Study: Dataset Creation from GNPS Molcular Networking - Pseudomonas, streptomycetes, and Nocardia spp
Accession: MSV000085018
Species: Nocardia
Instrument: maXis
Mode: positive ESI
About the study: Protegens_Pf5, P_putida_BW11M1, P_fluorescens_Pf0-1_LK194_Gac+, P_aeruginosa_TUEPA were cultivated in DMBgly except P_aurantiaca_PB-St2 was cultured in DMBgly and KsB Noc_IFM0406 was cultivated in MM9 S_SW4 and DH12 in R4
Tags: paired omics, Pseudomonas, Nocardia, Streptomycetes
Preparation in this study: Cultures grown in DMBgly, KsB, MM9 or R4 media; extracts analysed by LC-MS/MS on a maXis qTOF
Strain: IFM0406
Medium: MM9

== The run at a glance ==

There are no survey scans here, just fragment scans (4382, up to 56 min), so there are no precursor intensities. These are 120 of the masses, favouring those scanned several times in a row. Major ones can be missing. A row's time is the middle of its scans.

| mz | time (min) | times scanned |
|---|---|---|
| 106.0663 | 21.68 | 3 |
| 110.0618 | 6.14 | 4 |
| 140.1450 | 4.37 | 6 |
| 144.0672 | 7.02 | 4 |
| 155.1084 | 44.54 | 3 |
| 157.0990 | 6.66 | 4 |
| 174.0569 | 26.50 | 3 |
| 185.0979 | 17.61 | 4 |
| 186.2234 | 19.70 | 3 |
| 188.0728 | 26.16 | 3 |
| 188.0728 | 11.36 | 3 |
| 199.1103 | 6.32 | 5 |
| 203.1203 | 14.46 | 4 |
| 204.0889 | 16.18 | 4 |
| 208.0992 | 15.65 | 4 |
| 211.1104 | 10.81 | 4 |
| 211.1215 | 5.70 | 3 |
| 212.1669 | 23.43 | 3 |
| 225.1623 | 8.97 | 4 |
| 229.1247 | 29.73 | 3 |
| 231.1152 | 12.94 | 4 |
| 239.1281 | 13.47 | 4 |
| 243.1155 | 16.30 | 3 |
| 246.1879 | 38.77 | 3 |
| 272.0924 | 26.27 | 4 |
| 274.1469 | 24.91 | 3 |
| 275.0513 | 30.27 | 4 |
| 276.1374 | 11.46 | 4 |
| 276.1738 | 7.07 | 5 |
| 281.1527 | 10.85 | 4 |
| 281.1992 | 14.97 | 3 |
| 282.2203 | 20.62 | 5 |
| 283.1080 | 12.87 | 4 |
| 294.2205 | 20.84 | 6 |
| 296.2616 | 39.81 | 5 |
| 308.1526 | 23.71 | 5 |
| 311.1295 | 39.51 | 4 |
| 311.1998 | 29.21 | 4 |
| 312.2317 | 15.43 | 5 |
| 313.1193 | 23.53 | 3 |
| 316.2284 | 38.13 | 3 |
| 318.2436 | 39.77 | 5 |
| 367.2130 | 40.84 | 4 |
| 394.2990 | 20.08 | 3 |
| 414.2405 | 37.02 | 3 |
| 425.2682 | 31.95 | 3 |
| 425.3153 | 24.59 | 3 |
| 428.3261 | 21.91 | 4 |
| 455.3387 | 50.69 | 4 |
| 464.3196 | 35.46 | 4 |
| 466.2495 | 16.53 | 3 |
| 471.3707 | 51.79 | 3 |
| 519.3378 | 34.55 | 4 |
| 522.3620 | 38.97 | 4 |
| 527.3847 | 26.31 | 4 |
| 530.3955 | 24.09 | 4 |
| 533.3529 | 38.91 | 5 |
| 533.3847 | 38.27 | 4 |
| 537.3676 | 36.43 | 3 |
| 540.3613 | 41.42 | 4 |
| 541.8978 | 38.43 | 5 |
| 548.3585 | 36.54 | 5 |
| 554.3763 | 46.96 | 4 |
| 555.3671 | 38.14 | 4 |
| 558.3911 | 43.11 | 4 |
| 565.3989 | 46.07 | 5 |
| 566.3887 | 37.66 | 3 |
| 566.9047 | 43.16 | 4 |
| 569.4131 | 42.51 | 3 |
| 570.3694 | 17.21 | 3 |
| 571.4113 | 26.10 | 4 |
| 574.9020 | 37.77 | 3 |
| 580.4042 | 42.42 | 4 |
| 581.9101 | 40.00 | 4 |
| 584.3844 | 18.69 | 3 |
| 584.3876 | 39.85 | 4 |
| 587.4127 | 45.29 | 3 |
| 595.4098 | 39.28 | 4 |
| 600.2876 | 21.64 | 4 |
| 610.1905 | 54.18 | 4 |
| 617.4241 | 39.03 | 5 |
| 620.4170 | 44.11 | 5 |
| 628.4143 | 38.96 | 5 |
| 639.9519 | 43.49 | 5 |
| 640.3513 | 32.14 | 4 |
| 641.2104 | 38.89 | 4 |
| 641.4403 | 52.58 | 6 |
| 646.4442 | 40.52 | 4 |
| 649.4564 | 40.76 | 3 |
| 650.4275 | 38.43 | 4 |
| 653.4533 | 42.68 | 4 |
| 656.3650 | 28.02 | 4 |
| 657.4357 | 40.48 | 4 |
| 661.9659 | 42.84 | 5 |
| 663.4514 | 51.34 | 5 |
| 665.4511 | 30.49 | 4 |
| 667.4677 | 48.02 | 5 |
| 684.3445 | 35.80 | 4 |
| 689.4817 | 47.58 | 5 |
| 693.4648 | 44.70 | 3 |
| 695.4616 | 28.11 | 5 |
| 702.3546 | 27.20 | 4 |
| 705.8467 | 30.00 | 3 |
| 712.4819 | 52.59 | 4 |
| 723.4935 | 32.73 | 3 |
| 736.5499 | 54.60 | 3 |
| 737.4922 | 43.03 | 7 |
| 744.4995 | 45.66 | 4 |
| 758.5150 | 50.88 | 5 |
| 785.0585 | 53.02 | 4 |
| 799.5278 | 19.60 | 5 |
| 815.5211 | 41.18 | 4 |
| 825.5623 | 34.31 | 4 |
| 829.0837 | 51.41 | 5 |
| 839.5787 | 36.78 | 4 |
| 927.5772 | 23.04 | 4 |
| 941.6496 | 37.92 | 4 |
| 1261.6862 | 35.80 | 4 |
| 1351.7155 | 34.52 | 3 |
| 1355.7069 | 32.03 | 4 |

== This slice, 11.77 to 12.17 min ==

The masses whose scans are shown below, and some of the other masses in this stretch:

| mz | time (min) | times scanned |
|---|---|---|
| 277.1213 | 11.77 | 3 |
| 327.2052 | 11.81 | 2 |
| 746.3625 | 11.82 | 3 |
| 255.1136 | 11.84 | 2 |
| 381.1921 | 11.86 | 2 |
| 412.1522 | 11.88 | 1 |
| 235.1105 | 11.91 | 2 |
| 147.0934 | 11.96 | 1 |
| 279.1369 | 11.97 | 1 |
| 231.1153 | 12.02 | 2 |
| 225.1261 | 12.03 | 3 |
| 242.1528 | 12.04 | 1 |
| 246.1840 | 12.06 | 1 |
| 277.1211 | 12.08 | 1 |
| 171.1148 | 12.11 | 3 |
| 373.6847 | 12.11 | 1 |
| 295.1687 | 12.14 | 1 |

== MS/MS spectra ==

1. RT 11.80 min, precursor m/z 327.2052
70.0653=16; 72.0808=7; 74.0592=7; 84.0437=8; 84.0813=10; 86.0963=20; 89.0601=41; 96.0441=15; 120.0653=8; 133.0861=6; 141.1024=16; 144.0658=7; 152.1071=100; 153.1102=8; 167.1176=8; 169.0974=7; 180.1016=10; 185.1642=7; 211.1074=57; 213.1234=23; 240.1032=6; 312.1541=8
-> Formula candidates: C15H27N4O4+, score 0.21. Low-mass fragments fit 144.0658 C6H10NO3+, 120.0653 C4H10NO3+, 89.0601 C4H9O2+, 86.0963 C5H12N+, 84.0813 C5H10N+, 74.0592 C3H8NO+, 72.0808 C4H10N+, 70.0653 C4H8N+.

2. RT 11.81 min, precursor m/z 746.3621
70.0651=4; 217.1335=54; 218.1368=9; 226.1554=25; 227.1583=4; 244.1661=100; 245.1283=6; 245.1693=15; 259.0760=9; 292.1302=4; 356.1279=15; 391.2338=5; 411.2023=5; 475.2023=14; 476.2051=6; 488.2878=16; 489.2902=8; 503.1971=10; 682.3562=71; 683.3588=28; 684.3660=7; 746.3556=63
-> C35H52N7O9S+; most likely C35H51N7O9S as [M+H]+. No structure assigned. Estimated probability 0.96. Class: Polypeptides.
Chance of each structure for C35H51N7O9S [M+H]+:
- CS(=O)CCC(NC(=O)C1CCC(=O)N1)C(=O)N1CCCC1C(=O)NC(Cc1ccccc1)C(=O)N1CCCC1C(=O)NC(CCCCN)C(=O)O (in silico) (20%)
- something else (80%)
Peaks:
- m/z 70.0651 C4H8N+
- m/z 217.1335 C13H17N2O+
- m/z 226.1554 C11H20N3O2+
- m/z 244.1661 C11H22N3O3+
- m/z 245.1283 C14H17N2O2+
- m/z 503.1971 C24H31N4O6S+
- m/z 746.3556 precursor

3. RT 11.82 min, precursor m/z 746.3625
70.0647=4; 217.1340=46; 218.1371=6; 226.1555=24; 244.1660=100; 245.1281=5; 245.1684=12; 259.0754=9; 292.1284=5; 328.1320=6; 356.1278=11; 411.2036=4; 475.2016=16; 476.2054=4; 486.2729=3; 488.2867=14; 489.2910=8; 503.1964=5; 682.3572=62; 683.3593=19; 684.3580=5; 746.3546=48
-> C35H52N7O9S+; most likely C35H51N7O9S as [M+H]+. No structure assigned. Estimated probability 0.96. Class: Polypeptides.
Chance of each structure for C35H51N7O9S [M+H]+:
- CS(=O)CCC(NC(=O)C1CCC(=O)N1)C(=O)N1CCCC1C(=O)NC(Cc1ccccc1)C(=O)N1CCCC1C(=O)NC(CCCCN)C(=O)O (in silico) (20%)
- something else (80%)
Peaks:
- m/z 70.0647 C4H8N+
- m/z 217.1340 C13H17N2O+
- m/z 226.1555 C11H20N3O2+
- m/z 244.1660 C11H22N3O3+
- m/z 245.1281 C14H17N2O2+
- m/z 292.1284 C14H18N3O4+
- m/z 503.1964 C24H31N4O6S+
- m/z 746.3546 precursor

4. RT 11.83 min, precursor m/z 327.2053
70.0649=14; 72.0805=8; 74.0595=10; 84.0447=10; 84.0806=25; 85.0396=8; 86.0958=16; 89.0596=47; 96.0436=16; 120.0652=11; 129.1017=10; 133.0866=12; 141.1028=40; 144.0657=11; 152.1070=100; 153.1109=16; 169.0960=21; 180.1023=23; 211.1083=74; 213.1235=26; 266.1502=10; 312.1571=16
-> Formula candidates: C15H27N4O4+, score 0.15. Low-mass fragments fit 144.0657 C6H10NO3+, 141.1028 C7H13N2O+, 133.0866 C6H13O3+, 120.0652 C4H10NO3+, 89.0596 C4H9O2+, 86.0958 C5H12N+, 85.0396 C3H5N2O+, 84.0806 C5H10N+, 84.0447 C4H6NO+, 74.0595 C3H8NO+, 72.0805 C4H10N+, 70.0649 C4H8N+.

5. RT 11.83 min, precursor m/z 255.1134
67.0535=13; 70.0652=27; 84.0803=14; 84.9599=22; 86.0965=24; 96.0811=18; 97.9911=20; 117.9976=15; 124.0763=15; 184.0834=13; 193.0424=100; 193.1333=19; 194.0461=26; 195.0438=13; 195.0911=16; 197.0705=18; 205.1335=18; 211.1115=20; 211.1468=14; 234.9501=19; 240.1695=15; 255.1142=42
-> Neutral losses: C2H4O2 to 195.0911. Low-mass fragments fit 96.0811 C6H10N+, 86.0965 C5H12N+, 84.0803 C5H10N+, 70.0652 C4H8N+.

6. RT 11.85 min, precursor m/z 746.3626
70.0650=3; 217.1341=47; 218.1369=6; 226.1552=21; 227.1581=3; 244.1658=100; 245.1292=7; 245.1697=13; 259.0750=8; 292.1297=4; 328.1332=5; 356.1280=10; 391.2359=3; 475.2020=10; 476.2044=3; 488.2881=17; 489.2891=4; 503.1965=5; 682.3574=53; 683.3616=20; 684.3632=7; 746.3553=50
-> C35H52N7O9S+; most likely C35H51N7O9S as [M+H]+. No structure assigned. Estimated probability 0.96. Class: Polypeptides.
Chance of each structure for C35H51N7O9S [M+H]+:
- CS(=O)CCC(NC(=O)C1CCC(=O)N1)C(=O)N1CCCC1C(=O)NC(Cc1ccccc1)C(=O)N1CCCC1C(=O)NC(CCCCN)C(=O)O (in silico) (20%)
- something else (80%)
Peaks:
- m/z 217.1341 C13H17N2O+
- m/z 226.1552 C11H20N3O2+
- m/z 244.1658 C11H22N3O3+
- m/z 245.1292 C14H17N2O2+
- m/z 503.1965 C24H31N4O6S+
- m/z 746.3553 precursor

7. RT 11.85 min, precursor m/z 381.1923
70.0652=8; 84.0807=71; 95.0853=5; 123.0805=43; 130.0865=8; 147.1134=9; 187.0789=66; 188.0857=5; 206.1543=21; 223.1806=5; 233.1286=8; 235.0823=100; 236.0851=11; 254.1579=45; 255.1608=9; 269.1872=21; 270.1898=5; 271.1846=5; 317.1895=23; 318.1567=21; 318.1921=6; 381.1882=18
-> Low-mass fragments fit 95.0853 C7H11+, 84.0807 C5H10N+, 70.0652 C4H8N+.

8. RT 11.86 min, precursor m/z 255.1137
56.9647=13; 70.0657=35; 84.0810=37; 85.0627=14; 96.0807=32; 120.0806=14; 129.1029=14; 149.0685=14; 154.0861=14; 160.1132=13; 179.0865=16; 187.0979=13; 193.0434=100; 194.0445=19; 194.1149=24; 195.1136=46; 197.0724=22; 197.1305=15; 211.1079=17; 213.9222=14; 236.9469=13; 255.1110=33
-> Low-mass fragments fit 160.1132 C11H14N+, 129.1029 C6H13N2O+, 120.0806 C8H10N+, 96.0807 C6H10N+, 84.0810 C5H10N+, 70.0657 C4H8N+.

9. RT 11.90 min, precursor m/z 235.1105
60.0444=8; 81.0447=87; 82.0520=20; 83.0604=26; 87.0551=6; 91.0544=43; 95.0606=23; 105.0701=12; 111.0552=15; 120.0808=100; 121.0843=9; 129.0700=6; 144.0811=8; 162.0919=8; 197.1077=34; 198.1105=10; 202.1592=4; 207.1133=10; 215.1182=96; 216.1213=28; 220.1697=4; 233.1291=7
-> C12H15N2O3+; most likely C12H14N2O3 as [M+H]+. No structure assigned. Estimated probability 0.96. Class: Carboxylic acids and derivatives.
Chance of each structure for C12H14N2O3 [M+H]+:
- CYCLO(-PHE-SER), O=C1NC(Cc2ccccc2)C(=O)NC1CO (26%)
- something else (74%)
Peaks:
- m/z 60.0444 C2H6NO+
- m/z 81.0447 C4H5N2+
- m/z 83.0604 C4H7N2+
- m/z 87.0551 C3H7N2O+
- m/z 91.0544 C7H7+
- m/z 95.0606 C5H7N2+
- m/z 105.0701 C8H9+
- m/z 111.0552 C5H7N2O+
- m/z 120.0808 C8H10N+
- m/z 129.0700 C10H9+
- m/z 144.0811 C10H10N+
- m/z 162.0919 C10H12NO+
- m/z 207.1133 C11H15N2O2+

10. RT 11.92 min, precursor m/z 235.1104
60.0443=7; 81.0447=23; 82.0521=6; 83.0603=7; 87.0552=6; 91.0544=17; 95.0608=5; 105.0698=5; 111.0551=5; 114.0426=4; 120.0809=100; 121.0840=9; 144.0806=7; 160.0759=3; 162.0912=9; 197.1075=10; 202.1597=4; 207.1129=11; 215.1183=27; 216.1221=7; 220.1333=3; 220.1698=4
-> C12H15N2O3+; most likely C12H14N2O3 as [M+H]+. No structure assigned. Estimated probability 0.96. Class: Carboxylic acids and derivatives.
Chance of each structure for C12H14N2O3 [M+H]+:
- CYCLO(-PHE-SER), O=C1NC(Cc2ccccc2)C(=O)NC1CO (26%)
- something else (74%)
Peaks:
- m/z 60.0443 C2H6NO+
- m/z 81.0447 C4H5N2+
- m/z 83.0603 C4H7N2+
- m/z 87.0552 C3H7N2O+
- m/z 91.0544 C7H7+
- m/z 95.0608 C5H7N2+
- m/z 105.0698 C8H9+
- m/z 111.0551 C5H7N2O+
- m/z 120.0809 C8H10N+
- m/z 144.0806 C10H10N+
- m/z 162.0912 C10H12NO+
- m/z 207.1129 C11H15N2O2+

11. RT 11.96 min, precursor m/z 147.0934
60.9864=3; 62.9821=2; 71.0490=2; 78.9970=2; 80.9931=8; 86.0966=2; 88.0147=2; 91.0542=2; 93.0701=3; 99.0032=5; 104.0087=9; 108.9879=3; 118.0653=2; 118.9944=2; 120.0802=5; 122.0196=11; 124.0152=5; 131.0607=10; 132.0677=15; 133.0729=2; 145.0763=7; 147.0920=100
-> Composition C9H11N2+; not identified further. May be an in-source fragment.

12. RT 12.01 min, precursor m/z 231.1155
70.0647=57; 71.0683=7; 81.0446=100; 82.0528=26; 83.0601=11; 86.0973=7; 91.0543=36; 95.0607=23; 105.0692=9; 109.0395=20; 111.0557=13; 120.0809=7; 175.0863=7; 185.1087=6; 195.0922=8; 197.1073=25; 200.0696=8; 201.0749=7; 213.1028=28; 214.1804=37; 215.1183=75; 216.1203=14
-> Composition C13H15N2O2+; not identified further. Estimated probability 0.99.
Peaks:
- m/z 70.0647 C4H8N+
- m/z 81.0446 C4H5N2+
- m/z 83.0601 C4H7N2+
- m/z 91.0543 C7H7+
- m/z 95.0607 C5H7N2+
- m/z 105.0692 C8H9+
- m/z 109.0395 C5H5N2O+
- m/z 111.0557 C5H7N2O+
- m/z 120.0809 C8H10N+
- m/z 175.0863 C10H11N2O+
- m/z 185.1087 C12H13N2+
- m/z 195.0922 C13H11N2+
- m/z 200.0696 C12H10NO2+
- m/z 213.1028 C13H13N2O+

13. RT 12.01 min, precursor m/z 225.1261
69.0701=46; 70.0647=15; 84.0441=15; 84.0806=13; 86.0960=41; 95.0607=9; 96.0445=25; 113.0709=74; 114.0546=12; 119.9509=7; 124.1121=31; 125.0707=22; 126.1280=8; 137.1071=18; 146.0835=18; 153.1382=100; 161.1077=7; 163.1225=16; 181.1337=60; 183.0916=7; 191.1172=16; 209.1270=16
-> Tentative composition C11H17N2O3+. This ion alone may not settle the call. Estimated probability 0.82.
Peaks:
- m/z 69.0701 C5H9+
- m/z 70.0647 C4H8N+
- m/z 84.0441 C4H6NO+
- m/z 84.0806 C5H10N+
- m/z 86.0960 C5H12N+
- m/z 95.0607 C5H7N2+
- m/z 96.0445 C5H6NO+
- m/z 113.0709 C5H9N2O+
- m/z 114.0546 C5H8NO2+
- m/z 124.1121 C8H14N+
- m/z 125.0707 C6H9N2O+
- m/z 126.1280 C8H16N+
- m/z 137.1071 C8H13N2+
- m/z 146.0835 C9H10N2+•
- m/z 153.1382 C9H17N2+
- m/z 161.1077 C10H13N2+
- m/z 163.1225 C10H15N2+
- m/z 181.1337 C10H17N2O+

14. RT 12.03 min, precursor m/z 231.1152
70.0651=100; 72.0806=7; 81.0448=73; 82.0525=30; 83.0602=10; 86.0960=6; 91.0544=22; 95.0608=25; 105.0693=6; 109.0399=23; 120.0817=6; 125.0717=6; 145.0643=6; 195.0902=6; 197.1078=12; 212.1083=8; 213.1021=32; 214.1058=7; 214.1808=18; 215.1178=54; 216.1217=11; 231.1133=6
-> Composition C13H15N2O2+; not identified further. Estimated probability 0.98.
Peaks:
- m/z 70.0651 C4H8N+
- m/z 72.0806 C4H10N+
- m/z 81.0448 C4H5N2+
- m/z 83.0602 C4H7N2+
- m/z 91.0544 C7H7+
- m/z 95.0608 C5H7N2+
- m/z 105.0693 C8H9+
- m/z 109.0399 C5H5N2O+
- m/z 120.0817 C8H10N+
- m/z 125.0717 C6H9N2O+
- m/z 145.0643 C10H9O+
- m/z 213.1021 C13H13N2O+
- m/z 231.1133 precursor

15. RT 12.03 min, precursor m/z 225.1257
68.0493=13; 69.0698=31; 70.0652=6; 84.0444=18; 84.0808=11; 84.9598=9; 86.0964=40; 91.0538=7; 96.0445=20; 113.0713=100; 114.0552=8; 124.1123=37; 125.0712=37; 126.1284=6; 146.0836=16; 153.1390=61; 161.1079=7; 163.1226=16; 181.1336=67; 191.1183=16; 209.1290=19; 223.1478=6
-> Composition C11H17N2O3+; not identified further. This ion alone may not settle the call. Estimated probability 0.95.
Peaks:
- m/z 68.0493 C4H6N+
- m/z 69.0698 C5H9+
- m/z 70.0652 C4H8N+
- m/z 84.0444 C4H6NO+
- m/z 84.0808 C5H10N+
- m/z 86.0964 C5H12N+
- m/z 91.0538 C7H7+
- m/z 96.0445 C5H6NO+
- m/z 113.0713 C5H9N2O+
- m/z 114.0552 C5H8NO2+
- m/z 124.1123 C8H14N+
- m/z 125.0712 C6H9N2O+
- m/z 126.1284 C8H16N+
- m/z 146.0836 C9H10N2+•
- m/z 153.1390 C9H17N2+
- m/z 161.1079 C10H13N2+
- m/z 163.1226 C10H15N2+
- m/z 181.1336 C10H17N2O+

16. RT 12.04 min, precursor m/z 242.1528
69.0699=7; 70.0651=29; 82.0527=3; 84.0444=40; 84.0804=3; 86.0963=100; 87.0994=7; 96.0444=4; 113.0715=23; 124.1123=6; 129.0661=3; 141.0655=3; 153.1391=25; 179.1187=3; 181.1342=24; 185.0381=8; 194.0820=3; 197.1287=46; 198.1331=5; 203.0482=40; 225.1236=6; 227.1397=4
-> Composition C11H20N3O3+; not identified further. Estimated probability 1.00. Class: Carboxylic acids and derivatives.
Chance of each structure for C11H19N3O3 [M+H]+:
- CC(C)CC1NC(=O)C(CCC(N)=O)NC1=O (50%)
- CC(C)CC(NC(=O)C1CCC(=O)N1)C(N)=O (14%)
- something else (36%)
Peaks:
- m/z 69.0699 C5H9+
- m/z 70.0651 C4H8N+
- m/z 84.0444 C4H6NO+
- m/z 86.0963 C5H12N+
- m/z 113.0715 C5H9N2O+
- m/z 124.1123 C8H14N+
- m/z 153.1391 C9H17N2+
- m/z 181.1342 C10H17N2O+
- m/z 197.1287 C10H17N2O2+
- m/z 225.1236 C11H17N2O3+

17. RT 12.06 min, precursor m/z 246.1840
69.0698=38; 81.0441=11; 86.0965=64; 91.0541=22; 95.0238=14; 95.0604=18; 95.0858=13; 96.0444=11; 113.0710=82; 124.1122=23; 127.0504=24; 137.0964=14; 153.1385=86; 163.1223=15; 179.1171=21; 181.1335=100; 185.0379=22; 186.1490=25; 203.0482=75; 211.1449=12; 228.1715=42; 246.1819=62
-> Formula candidates: C11H24N3O3+, score 0.84. If right, neutral C11H23N3O3, [M+H]+. If C11H24N3O3+: fragment formulas: 228.1715 C11H22N3O2+, 211.1449 C11H19N2O2+, 186.1490 C10H20NO2+, 181.1335 C10H17N2O+, 179.1171 C10H15N2O+, 163.1223 C10H15N2+, 153.1385 C9H17N2+, 137.0964 C9H13O+, 127.0504 C5H7N2O2+, 124.1122 C8H14N+, 113.0710 C5H9N2O+, 96.0444 C5H6NO+, 95.0858 C7H11+, 95.0604 C5H7N2+, 95.0238 C4H3N2O+, 91.0541 C7H7+, 86.0965 C5H12N+, 81.0441 C4H5N2+, 69.0698 C5H9+. Neutral losses: H2O to 228.1715, H2O + NH3 to 211.1449.

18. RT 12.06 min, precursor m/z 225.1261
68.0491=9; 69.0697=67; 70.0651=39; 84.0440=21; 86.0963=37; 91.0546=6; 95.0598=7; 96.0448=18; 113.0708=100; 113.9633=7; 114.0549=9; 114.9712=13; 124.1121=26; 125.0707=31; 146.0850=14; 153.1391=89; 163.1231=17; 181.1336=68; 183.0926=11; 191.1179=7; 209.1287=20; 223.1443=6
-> Tentative composition C11H17N2O3+. This ion alone may not settle the call. Estimated probability 0.78.
Peaks:
- m/z 68.0491 C4H6N+
- m/z 69.0697 C5H9+
- m/z 70.0651 C4H8N+
- m/z 84.0440 C4H6NO+
- m/z 86.0963 C5H12N+
- m/z 91.0546 C7H7+
- m/z 95.0598 C5H7N2+
- m/z 96.0448 C5H6NO+
- m/z 113.0708 C5H9N2O+
- m/z 114.0549 C5H8NO2+
- m/z 124.1121 C8H14N+
- m/z 125.0707 C6H9N2O+
- m/z 146.0850 C9H10N2+•
- m/z 153.1391 C9H17N2+
- m/z 163.1231 C10H15N2+
- m/z 181.1336 C10H17N2O+

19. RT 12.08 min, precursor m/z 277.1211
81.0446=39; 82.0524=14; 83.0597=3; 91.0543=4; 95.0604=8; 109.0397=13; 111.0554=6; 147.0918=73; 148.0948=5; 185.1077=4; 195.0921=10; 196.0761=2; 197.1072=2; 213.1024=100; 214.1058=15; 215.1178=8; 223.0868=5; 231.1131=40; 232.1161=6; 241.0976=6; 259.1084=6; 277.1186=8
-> C14H17N2O4+; most likely C14H16N2O4 as [M+H]+. No structure assigned. Estimated probability 0.98.
Peaks:
- m/z 81.0446 C4H5N2+
- m/z 91.0543 C7H7+
- m/z 95.0604 C5H7N2+
- m/z 109.0397 C5H5N2O+
- m/z 111.0554 C5H7N2O+
- m/z 147.0918 C9H11N2+
- m/z 185.1077 C12H13N2+
- m/z 195.0921 C13H11N2+
- m/z 213.1024 C13H13N2O+
- m/z 215.1178 C13H15N2O+
- m/z 223.0868 C14H11N2O+
- m/z 231.1131 C13H15N2O2+
- m/z 241.0976 C14H13N2O2+
- m/z 259.1084 C14H15N2O3+
- m/z 277.1186 precursor

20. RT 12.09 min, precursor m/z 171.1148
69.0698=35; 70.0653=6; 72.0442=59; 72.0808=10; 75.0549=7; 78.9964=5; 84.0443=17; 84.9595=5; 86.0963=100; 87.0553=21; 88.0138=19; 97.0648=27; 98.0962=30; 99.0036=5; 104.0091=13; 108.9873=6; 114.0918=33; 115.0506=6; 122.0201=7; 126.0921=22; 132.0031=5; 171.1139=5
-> C8H15N2O2+; most likely C8H14N2O2 as [M+H]+. No structure assigned. Estimated probability 0.97. Class: Carboxylic acids and derivatives.
Chance of each structure for C8H14N2O2 [M+H]+:
- 3-(2-methylpropyl)piperazine-2,5-dione, CC(C)CC1NC(=O)CNC1=O (10%)
- something else (90%)
Peaks:
- m/z 69.0698 C5H9+
- m/z 70.0653 C4H8N+
- m/z 72.0442 C3H6NO+
- m/z 72.0808 C4H10N+
- m/z 75.0549 C2H7N2O+
- m/z 84.0443 C4H6NO+
- m/z 86.0963 C5H12N+
- m/z 87.0553 C3H7N2O+
- m/z 97.0648 C6H9O+
- m/z 98.0962 C6H12N+
- m/z 114.0918 C6H12NO+
- m/z 115.0506 C4H7N2O2+
- m/z 126.0921 C7H12NO+
- m/z 171.1139 precursor

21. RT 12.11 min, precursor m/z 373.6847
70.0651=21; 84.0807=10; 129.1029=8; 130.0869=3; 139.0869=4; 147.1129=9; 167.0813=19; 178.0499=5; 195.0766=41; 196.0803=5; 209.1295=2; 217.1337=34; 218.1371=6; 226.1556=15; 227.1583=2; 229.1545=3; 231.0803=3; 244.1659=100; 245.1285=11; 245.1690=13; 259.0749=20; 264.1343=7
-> Low-mass fragments fit 129.1029 C6H13N2O+, 84.0807 C5H10N+, 70.0651 C4H8N+.

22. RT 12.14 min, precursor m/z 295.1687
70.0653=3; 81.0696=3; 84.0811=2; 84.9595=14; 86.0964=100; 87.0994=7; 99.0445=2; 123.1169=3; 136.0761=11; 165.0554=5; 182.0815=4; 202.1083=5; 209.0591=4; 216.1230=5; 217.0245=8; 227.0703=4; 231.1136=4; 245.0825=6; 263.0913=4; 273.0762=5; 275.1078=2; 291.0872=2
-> Tentatively H-Leu-Tyr-OH, CC(C)CC(N)C(=O)NC(Cc1ccc(O)cc1)C(=O)O or a related isomer (C15H22N2O4, [M+H]+). Estimated probability 0.60. Class: Carboxylic acids and derivatives.
Peaks:
- m/z 86.0964 C5H12N+
- m/z 136.0761 C8H10NO+
- m/z 165.0554 C9H9O3+
- m/z 182.0815 C9H12NO3+
- m/z 202.1083 C9H16NO4+
- m/z 216.1230 C10H18NO4+

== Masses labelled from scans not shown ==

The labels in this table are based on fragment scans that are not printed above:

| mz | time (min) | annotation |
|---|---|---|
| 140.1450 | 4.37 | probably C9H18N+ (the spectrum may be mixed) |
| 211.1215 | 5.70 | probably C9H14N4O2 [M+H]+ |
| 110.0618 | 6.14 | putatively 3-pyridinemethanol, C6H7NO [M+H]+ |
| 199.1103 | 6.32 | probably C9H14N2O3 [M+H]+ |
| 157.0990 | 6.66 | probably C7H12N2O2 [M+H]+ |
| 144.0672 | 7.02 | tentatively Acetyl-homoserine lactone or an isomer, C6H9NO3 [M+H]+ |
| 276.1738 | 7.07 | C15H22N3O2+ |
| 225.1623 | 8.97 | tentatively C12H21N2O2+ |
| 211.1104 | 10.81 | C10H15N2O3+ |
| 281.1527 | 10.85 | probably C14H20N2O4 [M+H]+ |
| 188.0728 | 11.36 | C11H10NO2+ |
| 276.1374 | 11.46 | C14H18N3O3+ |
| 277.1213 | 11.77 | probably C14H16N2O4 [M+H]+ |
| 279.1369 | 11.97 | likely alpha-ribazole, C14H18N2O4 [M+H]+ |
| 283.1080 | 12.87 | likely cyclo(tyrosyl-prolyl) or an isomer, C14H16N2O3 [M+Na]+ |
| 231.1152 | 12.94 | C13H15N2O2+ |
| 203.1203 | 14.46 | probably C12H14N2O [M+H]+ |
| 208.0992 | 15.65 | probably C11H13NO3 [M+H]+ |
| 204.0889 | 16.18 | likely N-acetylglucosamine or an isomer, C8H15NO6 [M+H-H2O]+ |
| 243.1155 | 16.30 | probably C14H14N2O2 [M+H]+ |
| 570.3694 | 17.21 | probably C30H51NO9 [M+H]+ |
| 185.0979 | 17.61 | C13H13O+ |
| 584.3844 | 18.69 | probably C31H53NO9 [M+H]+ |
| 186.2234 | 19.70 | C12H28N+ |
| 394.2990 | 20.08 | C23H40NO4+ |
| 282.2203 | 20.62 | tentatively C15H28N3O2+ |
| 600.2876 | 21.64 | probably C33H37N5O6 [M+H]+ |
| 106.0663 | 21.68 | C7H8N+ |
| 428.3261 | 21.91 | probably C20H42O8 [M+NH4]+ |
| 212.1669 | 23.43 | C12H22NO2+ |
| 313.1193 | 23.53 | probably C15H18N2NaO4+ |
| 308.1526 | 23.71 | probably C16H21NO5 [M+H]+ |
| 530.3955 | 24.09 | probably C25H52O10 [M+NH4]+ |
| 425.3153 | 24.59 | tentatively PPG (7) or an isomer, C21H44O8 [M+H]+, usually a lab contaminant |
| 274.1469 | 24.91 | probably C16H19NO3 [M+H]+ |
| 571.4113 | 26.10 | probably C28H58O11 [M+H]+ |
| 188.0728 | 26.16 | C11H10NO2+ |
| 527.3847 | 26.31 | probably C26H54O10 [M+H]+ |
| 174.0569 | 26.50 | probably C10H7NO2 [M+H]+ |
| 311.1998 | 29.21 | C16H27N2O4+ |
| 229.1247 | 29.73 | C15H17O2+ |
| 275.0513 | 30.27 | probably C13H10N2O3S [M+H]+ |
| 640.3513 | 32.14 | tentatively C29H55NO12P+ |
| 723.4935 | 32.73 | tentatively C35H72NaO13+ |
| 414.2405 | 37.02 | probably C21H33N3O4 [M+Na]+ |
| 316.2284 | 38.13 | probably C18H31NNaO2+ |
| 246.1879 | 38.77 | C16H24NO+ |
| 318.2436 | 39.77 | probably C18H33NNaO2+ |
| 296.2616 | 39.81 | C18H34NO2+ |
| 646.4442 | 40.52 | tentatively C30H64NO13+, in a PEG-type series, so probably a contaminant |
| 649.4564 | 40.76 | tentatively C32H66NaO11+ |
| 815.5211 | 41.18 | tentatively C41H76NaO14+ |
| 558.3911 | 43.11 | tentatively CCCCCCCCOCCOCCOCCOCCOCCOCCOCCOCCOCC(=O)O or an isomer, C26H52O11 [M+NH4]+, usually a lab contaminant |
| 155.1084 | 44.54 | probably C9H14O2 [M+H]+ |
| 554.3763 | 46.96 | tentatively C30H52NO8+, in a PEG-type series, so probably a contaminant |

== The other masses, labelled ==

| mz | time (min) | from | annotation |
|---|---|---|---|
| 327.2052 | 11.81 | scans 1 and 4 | unknown |
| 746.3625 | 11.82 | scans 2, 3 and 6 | probably C35H51N7O9S [M+H]+ |
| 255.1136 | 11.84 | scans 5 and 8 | unknown |
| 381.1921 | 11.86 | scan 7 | unknown |
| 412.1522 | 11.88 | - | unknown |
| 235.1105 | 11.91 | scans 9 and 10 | probably C12H14N2O3 [M+H]+ |
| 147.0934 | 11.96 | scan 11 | probably C9H11N2+ |
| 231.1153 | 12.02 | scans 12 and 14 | C13H15N2O2+ |
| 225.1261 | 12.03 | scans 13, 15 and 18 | tentatively C11H17N2O3+ |
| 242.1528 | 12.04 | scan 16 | C11H20N3O3+ |
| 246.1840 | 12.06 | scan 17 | unknown |
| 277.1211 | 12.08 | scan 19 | probably C14H16N2O4 [M+H]+ |
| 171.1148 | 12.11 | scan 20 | probably C8H14N2O2 [M+H]+ |
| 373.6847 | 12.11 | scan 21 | unknown |
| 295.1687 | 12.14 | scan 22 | tentatively H-Leu-Tyr-OH or an isomer, C15H22N2O4 [M+H]+ |
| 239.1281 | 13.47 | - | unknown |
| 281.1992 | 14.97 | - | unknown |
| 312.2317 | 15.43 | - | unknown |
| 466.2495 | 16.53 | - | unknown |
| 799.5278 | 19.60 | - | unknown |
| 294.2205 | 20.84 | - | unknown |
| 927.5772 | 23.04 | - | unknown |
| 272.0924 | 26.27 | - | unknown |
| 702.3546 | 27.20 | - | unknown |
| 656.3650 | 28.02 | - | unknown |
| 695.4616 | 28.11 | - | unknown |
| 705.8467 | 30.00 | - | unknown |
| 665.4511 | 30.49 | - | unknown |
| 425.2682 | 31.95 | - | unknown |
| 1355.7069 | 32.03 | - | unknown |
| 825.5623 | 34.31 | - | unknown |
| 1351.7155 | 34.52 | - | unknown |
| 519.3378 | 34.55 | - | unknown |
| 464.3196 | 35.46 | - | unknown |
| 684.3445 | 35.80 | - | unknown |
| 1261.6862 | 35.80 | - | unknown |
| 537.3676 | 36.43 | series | probably an ethoxylated polymer, one of a series 44.026 Da apart in neutral mass |
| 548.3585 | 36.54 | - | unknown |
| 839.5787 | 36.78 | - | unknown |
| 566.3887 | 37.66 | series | probably an ethoxylated polymer, one of a series 44.026 Da apart in neutral mass |
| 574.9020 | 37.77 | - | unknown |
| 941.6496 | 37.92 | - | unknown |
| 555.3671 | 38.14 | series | probably an ethoxylated polymer, one of a series 44.026 Da apart in neutral mass |
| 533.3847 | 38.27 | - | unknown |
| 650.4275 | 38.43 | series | probably an ethoxylated polymer, one of a series 44.026 Da apart in neutral mass |
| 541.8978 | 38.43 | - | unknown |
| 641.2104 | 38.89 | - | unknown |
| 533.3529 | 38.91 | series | probably an ethoxylated polymer, one of a series 44.026 Da apart in neutral mass |
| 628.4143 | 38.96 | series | probably an ethoxylated polymer, one of a series 44.026 Da apart in neutral mass |
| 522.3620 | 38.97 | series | probably an ethoxylated polymer, one of a series 44.026 Da apart in neutral mass |
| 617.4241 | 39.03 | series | probably an ethoxylated polymer, one of a series 44.026 Da apart in neutral mass |
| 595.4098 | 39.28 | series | probably an ethoxylated polymer, one of a series 44.026 Da apart in neutral mass |
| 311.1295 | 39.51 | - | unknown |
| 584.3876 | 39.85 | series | probably an ethoxylated polymer, one of a series 44.026 Da apart in neutral mass |
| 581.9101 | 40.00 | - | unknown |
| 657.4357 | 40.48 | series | probably an ethoxylated polymer, one of a series 44.026 Da apart in neutral mass |
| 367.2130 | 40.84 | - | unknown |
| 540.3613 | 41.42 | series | probably an ethoxylated polymer, one of a series 44.026 Da apart in neutral mass |
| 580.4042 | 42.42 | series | probably an ethoxylated polymer, one of a series 44.026 Da apart in neutral mass |
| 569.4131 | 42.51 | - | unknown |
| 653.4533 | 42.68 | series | probably an ethoxylated polymer, one of a series 44.026 Da apart in neutral mass |
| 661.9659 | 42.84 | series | probably an ethoxylated polymer, one of a series 44.026 Da apart in neutral mass |
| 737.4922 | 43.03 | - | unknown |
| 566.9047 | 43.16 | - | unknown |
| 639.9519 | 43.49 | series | probably an ethoxylated polymer, one of a series 44.026 Da apart in neutral mass |
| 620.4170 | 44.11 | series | probably an ethoxylated polymer, one of a series 44.026 Da apart in neutral mass |
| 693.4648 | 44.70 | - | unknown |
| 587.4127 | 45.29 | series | probably an ethoxylated polymer, one of a series 44.026 Da apart in neutral mass |
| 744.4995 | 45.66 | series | probably an ethoxylated polymer, one of a series 44.026 Da apart in neutral mass |
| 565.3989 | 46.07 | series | probably an ethoxylated polymer, one of a series 44.026 Da apart in neutral mass |
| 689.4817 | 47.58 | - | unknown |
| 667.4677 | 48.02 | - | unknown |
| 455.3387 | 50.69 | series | probably an ethoxylated polymer, one of a series 44.026 Da apart in neutral mass |
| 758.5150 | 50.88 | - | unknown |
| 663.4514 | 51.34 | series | probably an ethoxylated polymer, one of a series 44.026 Da apart in neutral mass |
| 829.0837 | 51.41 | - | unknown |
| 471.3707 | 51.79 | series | probably an ethoxylated polymer, one of a series 44.026 Da apart in neutral mass |
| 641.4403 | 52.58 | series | probably an ethoxylated polymer, one of a series 44.026 Da apart in neutral mass |
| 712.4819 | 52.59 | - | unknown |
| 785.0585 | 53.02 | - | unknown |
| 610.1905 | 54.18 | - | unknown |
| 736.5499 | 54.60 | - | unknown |